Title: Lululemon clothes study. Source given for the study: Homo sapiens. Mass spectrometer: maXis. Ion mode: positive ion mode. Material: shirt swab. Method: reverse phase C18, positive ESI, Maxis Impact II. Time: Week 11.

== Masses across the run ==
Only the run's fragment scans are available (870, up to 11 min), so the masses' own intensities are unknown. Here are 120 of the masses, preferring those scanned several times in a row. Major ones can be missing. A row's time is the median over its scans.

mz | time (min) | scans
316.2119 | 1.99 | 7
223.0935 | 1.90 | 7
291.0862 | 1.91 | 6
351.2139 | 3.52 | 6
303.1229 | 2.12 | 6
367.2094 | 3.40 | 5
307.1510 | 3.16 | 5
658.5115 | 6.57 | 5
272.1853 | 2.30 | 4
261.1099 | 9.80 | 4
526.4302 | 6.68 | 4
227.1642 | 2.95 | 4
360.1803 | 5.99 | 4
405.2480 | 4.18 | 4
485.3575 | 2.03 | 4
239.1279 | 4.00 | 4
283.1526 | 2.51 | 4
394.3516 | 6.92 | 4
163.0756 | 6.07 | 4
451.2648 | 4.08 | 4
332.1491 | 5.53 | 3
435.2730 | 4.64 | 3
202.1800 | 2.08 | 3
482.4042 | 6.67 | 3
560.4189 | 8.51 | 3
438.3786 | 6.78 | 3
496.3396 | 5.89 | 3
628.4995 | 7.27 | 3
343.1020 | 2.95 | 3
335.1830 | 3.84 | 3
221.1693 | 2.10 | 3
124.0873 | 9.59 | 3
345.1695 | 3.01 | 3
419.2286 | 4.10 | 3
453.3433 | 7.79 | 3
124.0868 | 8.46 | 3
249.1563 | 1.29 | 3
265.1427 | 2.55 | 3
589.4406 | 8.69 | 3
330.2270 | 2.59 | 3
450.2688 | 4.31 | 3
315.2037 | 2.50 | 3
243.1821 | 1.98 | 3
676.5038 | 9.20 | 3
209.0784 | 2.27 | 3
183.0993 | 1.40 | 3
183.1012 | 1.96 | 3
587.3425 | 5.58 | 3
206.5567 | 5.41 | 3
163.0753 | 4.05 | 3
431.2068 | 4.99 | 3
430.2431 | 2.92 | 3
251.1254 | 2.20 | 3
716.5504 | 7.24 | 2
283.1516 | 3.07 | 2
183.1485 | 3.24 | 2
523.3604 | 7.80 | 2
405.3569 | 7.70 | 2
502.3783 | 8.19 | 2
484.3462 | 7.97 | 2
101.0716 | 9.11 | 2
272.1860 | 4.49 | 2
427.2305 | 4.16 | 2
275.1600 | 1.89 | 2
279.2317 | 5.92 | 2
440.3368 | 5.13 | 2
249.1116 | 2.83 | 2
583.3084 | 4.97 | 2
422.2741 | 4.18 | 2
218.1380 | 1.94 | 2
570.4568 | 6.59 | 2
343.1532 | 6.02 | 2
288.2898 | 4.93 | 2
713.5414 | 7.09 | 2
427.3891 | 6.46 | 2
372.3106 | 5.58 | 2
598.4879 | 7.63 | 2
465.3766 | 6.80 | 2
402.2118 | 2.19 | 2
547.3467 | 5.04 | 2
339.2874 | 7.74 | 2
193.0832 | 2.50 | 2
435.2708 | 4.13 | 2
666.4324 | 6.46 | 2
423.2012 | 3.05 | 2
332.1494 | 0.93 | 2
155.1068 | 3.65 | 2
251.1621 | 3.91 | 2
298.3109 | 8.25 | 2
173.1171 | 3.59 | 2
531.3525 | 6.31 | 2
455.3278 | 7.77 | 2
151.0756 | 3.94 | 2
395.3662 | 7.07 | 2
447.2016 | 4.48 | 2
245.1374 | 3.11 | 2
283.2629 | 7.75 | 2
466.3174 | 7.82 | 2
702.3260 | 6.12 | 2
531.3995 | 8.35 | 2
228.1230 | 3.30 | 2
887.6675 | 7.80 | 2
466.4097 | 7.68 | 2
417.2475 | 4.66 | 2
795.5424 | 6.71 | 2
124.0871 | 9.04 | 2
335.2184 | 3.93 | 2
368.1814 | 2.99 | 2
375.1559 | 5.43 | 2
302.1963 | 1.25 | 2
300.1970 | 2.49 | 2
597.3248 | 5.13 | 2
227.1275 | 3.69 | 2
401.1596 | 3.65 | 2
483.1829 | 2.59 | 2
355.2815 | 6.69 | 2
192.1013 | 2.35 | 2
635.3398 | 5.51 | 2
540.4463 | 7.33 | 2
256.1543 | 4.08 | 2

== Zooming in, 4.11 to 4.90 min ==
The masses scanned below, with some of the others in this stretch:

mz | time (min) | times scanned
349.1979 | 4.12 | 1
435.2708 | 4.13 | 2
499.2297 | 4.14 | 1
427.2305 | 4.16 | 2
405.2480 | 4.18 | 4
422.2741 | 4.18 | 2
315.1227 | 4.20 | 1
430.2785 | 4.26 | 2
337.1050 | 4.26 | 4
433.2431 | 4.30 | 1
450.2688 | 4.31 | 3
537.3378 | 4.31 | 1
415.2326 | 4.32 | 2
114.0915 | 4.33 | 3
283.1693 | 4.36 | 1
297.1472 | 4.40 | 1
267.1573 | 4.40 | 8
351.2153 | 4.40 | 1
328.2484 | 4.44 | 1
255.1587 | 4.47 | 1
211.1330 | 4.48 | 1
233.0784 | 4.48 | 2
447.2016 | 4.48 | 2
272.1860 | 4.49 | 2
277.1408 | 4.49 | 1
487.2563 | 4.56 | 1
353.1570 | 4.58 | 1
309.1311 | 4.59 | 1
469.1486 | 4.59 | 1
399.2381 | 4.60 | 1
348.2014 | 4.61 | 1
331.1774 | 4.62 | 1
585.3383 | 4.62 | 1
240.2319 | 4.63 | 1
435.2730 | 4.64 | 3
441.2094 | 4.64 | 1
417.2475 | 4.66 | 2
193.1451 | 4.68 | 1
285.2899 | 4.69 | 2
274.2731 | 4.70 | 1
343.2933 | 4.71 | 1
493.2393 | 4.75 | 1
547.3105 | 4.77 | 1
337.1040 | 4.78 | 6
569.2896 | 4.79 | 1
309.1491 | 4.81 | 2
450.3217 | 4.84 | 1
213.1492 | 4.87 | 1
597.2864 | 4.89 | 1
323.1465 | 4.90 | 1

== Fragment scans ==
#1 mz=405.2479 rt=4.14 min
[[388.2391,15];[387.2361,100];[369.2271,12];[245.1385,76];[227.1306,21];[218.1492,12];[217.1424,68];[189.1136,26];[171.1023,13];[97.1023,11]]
Ion formula probably C20H37O8+.
Peak formulas, by exact mass: 387.2361 C20H35O7+ (loss of H2O) | 369.2271 C20H33O6+ (loss of 2 H2O) | 245.1385 C12H21O5+ (loss of C8H16O3) | 227.1306 C12H19O4+ (loss of C8H18O4) | 217.1424 C11H21O4+ (loss of C9H16O4) | 189.1136 C9H17O4+ | 171.1023 C9H15O3+ | 97.1023 C7H13+

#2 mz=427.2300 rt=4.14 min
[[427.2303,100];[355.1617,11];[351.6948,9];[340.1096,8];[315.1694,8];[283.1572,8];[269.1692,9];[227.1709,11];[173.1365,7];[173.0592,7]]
The ion is C20H36NaO8+. Another ion of the same compound would help confirm this.

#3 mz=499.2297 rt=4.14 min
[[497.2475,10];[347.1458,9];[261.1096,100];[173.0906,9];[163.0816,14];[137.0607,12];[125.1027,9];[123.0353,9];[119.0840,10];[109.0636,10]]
Ion formula probably C26H36NaO8+.
Peak formulas, by exact mass: 137.0607 C8H9O2+

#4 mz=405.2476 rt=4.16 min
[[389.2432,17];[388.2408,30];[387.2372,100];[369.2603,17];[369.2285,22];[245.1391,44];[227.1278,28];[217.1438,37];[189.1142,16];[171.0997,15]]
Ion formula probably C20H37O8+.
Peak formulas, by exact mass: 387.2372 C20H35O7+ (loss of H2O) | 369.2285 C20H33O6+ (loss of 2 H2O) | 245.1391 C12H21O5+ (loss of C8H16O3) | 227.1278 C12H19O4+ (loss of C8H18O4) | 217.1438 C11H21O4+ (loss of C9H16O4) | 189.1142 C9H17O4+ | 171.0997 C9H15O3+

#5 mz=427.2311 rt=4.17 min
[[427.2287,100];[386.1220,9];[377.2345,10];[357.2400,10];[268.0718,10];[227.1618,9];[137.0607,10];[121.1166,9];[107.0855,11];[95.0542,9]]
The ion is C20H36NaO8+. Another ion of the same compound would help confirm this.

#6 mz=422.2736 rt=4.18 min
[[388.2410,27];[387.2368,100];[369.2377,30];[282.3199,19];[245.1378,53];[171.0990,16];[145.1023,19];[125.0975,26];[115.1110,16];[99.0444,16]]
Ion formula probably C21H38F2NO5+. This scan alone may not settle the call.
Peak formulas, by exact mass: 387.2368 C21H33F2O4+ (loss of H2O + NH3) | 171.0990 C10H13F2+ | 125.0975 C8H13O+ | 115.1110 C7H15O+ | 99.0444 C5H7O2+
Candidates for C21H34F2O5 [M+NH4]+, with the chance of each: 0.30 cobiprostone, CCC(C)CC(F)(F)C1(O)CCC2C(CC(=O)C2CCCCCCC(=O)O)O1 | 0.70 not listed

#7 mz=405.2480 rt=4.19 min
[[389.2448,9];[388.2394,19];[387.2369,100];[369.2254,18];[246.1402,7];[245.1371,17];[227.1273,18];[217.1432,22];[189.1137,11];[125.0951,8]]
Ion formula probably C20H37O8+.
Peak formulas, by exact mass: 387.2369 C20H35O7+ (loss of H2O) | 369.2254 C20H33O6+ (loss of 2 H2O) | 245.1371 C12H21O5+ (loss of C8H16O3) | 227.1273 C12H19O4+ (loss of C8H18O4) | 217.1432 C11H21O4+ (loss of C9H16O4) | 189.1137 C9H17O4+ | 125.0951 C8H13O+

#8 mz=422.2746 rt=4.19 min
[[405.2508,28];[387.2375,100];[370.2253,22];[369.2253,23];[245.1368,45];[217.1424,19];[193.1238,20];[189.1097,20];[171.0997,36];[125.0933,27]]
C21H38F2NO5+; most likely C21H34F2O5 as [M+NH4]+. No structure assigned. This scan alone may not settle the call.
Peak formulas, by exact mass: 387.2375 C21H33F2O4+ (loss of H2O + NH3) | 369.2253 C21H31F2O3+ (loss of 2 H2O + NH3)
Candidates for C21H34F2O5 [M+NH4]+, with the chance of each: 0.35 cobiprostone, CCC(C)CC(F)(F)C1(O)CCC2C(CC(=O)C2CCCCCCC(=O)O)O1 | 0.65 not listed

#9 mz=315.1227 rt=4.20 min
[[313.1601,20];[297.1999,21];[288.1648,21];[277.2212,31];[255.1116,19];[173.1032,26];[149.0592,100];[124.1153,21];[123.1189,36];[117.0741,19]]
Ion formula probably C18H19O5+. This scan alone may not settle the call. Some main peaks are unassigned, so the spectrum may be mixed.

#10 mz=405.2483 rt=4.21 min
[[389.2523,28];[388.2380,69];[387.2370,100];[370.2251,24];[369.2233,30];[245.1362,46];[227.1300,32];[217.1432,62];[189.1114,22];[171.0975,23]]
Appears at about the same time as scan 8, and the two masses fit one molecule, C21H34F2O5, as [M+NH4]+ there and [M+H]+ here. From this scan alone: The ion is C20H37O8+. This scan alone may not settle the call.

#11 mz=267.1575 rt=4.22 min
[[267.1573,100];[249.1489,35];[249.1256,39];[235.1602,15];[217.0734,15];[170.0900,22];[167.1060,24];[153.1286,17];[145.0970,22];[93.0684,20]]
Ion formula probably C15H23O4+. This scan alone may not settle the call.

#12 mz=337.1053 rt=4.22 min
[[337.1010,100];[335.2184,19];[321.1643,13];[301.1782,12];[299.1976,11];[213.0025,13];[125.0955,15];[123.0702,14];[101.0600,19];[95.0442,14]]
Ion formula probably C18H18NaO5+. Another ion of the same compound would help confirm this.

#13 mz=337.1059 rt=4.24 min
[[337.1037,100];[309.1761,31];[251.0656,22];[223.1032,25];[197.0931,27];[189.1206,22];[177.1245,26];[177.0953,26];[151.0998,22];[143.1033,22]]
Ion formula probably C18H18NaO5+. Another ion of the same compound would help confirm this. Some main peaks are unassigned, so the spectrum may be mixed.

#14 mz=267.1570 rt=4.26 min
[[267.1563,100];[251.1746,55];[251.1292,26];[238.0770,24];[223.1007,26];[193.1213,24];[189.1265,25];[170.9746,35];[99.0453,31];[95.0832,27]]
Ion formula probably C15H23O4+. This scan alone may not settle the call. Some main peaks are unassigned, so the spectrum may be mixed.

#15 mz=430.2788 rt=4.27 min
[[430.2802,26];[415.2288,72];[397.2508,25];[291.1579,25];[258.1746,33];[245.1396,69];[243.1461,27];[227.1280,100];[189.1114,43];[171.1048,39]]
Formula: undetermined. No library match.

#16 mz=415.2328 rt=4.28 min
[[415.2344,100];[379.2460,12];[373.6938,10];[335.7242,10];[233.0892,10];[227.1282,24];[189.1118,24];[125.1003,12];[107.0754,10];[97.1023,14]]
The ion is C21H35O8+. This scan alone may not settle the call.

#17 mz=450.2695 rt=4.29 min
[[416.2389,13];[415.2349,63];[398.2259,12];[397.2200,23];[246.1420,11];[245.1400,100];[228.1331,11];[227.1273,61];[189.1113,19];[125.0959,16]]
Ion formula probably C21H40NO9+.
Peak formulas, by exact mass: 415.2349 C21H35O8+ (loss of H2O + NH3) | 397.2200 C21H33O7+ (loss of 2 H2O + NH3) | 245.1400 C12H21O5+ | 227.1273 C12H19O4+ | 189.1113 C9H17O4+ | 125.0959 C8H13O+

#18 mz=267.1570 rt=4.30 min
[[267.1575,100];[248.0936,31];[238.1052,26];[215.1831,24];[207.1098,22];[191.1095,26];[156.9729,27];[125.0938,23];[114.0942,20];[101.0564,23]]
Ion formula probably C15H23O4+. This scan alone may not settle the call. Some main peaks are unassigned, so the spectrum may be mixed.

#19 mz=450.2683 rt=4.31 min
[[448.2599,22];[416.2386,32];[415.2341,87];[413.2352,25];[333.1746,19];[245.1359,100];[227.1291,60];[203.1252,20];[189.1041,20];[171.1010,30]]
Ion formula probably C21H40NO9+.
Peak formulas, by exact mass: 415.2341 C21H35O8+ (loss of H2O + NH3) | 245.1359 C12H21O5+ | 227.1291 C12H19O4+ | 171.1010 C9H15O3+

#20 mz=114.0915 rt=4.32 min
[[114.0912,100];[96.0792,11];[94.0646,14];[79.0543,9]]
C6H12NO+; most likely C6H11NO as [M+H]+. No structure assigned.
Peak formulas, by exact mass: 114.0912 precursor | 96.0792 C6H10N+ (loss of H2O) | 79.0543 C6H7+ (loss of H2O + NH3)
Candidates for C6H11NO [M+H]+, with the chance of each: 0.09 8-oxa-3-azabicyclo[3.2.1]octane, C1CC2CNCC1O2 | 0.05 1-methyl-3,6-dihydro-2H-pyridin-3-ol, CN1CC=CC(O)C1 | 0.03 2-methylidenepiperidin-4-ol, C=C1CC(O)CCN1 | 0.83 not listed

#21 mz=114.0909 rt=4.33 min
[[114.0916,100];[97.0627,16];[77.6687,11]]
Ion formula probably C6H12NO+. This scan alone may not settle the call.

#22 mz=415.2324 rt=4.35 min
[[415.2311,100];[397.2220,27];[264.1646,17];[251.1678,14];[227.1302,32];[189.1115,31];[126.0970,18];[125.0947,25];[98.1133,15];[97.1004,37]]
Ion formula probably C21H35O8+.
Peak formulas, by exact mass: 415.2311 precursor | 397.2220 C21H33O7+ (loss of H2O) | 227.1302 C12H19O4+ (loss of C9H16O4) | 189.1115 C9H17O4+ | 125.0947 C8H13O+ | 97.1004 C7H13+

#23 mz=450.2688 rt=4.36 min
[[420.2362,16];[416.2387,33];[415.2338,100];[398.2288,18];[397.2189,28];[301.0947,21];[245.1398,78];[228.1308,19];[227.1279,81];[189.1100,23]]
Ion formula probably C21H40NO9+.
Peak formulas, by exact mass: 415.2338 C21H35O8+ (loss of H2O + NH3) | 397.2189 C21H33O7+ (loss of 2 H2O + NH3) | 245.1398 C12H21O5+ | 227.1279 C12H19O4+ | 189.1100 C9H17O4+

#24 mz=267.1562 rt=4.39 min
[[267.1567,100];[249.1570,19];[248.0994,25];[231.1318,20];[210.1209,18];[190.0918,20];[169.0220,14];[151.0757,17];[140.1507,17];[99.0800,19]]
Ion formula probably C15H23O4+. This scan alone may not settle the call.

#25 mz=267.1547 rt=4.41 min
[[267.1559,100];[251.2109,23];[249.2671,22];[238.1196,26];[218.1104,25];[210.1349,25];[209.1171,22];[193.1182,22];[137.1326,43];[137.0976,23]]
Formula: undetermined. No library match.

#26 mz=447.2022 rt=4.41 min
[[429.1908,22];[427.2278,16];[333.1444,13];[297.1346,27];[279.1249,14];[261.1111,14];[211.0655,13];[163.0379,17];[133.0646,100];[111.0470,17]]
Ion formula probably C24H31O8+.
Peak formulas, by exact mass: 429.1908 C24H29O7+ (loss of H2O) | 297.1346 C15H21O6+ (loss of C9H10O2) | 279.1249 C15H19O5+ (loss of C9H12O3) | 261.1111 C15H17O4+ (loss of C9H14O4) | 163.0379 C9H7O3+ | 133.0646 C9H9O+

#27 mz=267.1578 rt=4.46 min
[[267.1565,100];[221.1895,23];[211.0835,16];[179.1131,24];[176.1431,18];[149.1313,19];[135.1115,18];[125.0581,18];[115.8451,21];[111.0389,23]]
Ion formula probably C15H23O4+. This scan alone may not settle the call.

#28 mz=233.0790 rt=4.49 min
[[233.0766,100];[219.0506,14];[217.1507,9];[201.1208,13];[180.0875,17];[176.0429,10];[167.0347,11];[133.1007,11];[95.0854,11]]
Ion formula probably C11H14NaO4+.

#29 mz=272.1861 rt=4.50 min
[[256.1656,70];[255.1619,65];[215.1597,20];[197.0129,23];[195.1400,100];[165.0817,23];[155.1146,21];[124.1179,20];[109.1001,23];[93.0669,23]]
Ion formula probably C14H26NO4+. This scan alone may not settle the call.
Peak formulas, by exact mass: 255.1619 C14H23O4+ (loss of NH3) | 195.1400 C12H19O2+ (loss of C2H7NO2) | 109.1001 C8H13+ (loss of C6H13NO4)

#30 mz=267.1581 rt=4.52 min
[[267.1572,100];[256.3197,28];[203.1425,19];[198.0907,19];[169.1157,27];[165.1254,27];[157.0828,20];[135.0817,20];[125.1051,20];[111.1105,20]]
Ion formula probably C15H23O4+. This scan alone may not settle the call.

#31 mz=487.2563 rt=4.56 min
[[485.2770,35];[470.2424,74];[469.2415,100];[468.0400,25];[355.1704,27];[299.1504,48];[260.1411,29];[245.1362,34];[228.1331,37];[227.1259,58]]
Formula: undetermined. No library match.

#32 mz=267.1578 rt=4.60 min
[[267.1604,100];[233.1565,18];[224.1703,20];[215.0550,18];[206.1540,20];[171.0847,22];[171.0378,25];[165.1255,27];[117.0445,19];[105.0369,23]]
Ion formula probably C15H23O4+. This scan alone may not settle the call.

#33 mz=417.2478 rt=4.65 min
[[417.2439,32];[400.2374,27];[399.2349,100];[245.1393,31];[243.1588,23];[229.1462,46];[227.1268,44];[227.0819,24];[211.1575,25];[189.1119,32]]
Ion formula probably C21H37O8+. This scan alone may not settle the call. Some main peaks are unassigned, so the spectrum may be mixed.

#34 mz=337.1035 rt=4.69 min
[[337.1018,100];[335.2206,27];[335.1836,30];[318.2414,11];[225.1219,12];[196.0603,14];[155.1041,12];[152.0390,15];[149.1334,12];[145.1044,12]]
Fragments with one fitting formula: 149.1334 C11H17+. Formula: undetermined. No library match.

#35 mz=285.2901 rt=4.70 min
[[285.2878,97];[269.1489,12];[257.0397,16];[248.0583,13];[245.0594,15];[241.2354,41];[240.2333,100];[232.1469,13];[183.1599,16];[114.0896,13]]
The ion is C17H37N2O+. This scan alone may not settle the call.

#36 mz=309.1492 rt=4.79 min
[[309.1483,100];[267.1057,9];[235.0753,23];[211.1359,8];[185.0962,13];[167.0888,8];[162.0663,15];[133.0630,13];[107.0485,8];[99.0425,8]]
Ion formula probably C20H21O3+.

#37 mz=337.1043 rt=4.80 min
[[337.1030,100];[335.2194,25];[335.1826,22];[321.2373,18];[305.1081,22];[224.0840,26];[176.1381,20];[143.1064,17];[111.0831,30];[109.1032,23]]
The ion is C18H18NaO5+. Another ion of the same compound would help confirm this. Some main peaks are unassigned, so the spectrum may be mixed.

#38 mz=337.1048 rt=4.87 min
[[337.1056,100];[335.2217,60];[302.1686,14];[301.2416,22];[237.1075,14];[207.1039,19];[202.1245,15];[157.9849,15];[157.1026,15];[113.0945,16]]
The ion is C18H18NaO5+. Another ion of the same compound would help confirm this.

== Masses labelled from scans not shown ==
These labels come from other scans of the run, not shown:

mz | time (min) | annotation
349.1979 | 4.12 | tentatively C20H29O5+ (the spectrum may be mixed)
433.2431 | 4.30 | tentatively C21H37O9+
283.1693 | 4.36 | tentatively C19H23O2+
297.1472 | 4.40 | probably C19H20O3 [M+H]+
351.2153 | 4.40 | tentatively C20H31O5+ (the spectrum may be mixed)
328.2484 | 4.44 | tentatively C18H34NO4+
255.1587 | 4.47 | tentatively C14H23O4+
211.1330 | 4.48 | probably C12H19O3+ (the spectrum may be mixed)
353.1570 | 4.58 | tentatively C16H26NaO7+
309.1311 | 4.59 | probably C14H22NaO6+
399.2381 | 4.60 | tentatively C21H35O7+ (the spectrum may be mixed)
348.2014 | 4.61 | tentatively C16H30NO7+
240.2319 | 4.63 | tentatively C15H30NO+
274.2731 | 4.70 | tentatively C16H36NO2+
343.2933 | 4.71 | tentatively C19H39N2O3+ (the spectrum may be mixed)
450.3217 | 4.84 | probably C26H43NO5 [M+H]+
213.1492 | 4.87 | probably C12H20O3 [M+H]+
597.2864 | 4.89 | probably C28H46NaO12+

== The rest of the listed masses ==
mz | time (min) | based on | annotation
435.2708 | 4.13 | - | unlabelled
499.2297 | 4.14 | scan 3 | tentatively C26H36NaO8+
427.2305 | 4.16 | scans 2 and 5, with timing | probably C20H36NaO8+, though it may just be [M+Na]+ of the molecule that gives 422.2741 (C21H34F2O5)
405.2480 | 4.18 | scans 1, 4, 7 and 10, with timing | tentatively C20H37O8+, though it may just be [M+H]+ of the molecule that gives 422.2741 (C21H34F2O5)
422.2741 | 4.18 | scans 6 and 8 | probably C21H34F2O5 [M+NH4]+
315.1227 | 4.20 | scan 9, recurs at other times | tentatively C18H19O5+ (the spectrum may be mixed) (perhaps background, or a peak's tail)
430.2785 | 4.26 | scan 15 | unlabelled
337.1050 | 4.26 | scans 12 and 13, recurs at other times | tentatively C18H18NaO5+ (perhaps background, or a peak's tail)
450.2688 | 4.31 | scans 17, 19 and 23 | tentatively C21H40NO9+
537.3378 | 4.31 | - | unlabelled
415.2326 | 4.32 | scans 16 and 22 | probably C21H35O8+
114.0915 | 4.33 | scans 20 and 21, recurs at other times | probably C6H11NO [M+H]+ (perhaps background, or a peak's tail)
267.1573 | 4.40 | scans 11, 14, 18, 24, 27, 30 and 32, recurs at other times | tentatively C15H23O4+ (perhaps background, or a peak's tail)
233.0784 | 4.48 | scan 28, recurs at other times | tentatively C11H14NaO4+ (perhaps background, or a peak's tail)
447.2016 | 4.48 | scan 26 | tentatively C24H31O8+
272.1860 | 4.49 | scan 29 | tentatively C14H26NO4+
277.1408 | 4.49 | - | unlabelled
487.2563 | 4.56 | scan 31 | unlabelled
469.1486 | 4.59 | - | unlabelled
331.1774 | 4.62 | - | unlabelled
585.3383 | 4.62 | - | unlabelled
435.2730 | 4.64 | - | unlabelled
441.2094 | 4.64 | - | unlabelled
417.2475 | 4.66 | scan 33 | tentatively C21H37O8+ (the spectrum may be mixed)
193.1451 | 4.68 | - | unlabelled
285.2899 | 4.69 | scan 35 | probably C17H37N2O+
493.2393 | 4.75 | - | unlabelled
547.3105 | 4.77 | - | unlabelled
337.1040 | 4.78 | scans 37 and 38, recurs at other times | probably C18H18NaO5+ (the spectrum may be mixed) (perhaps background, or a peak's tail)
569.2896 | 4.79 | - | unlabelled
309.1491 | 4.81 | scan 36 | tentatively C20H21O3+
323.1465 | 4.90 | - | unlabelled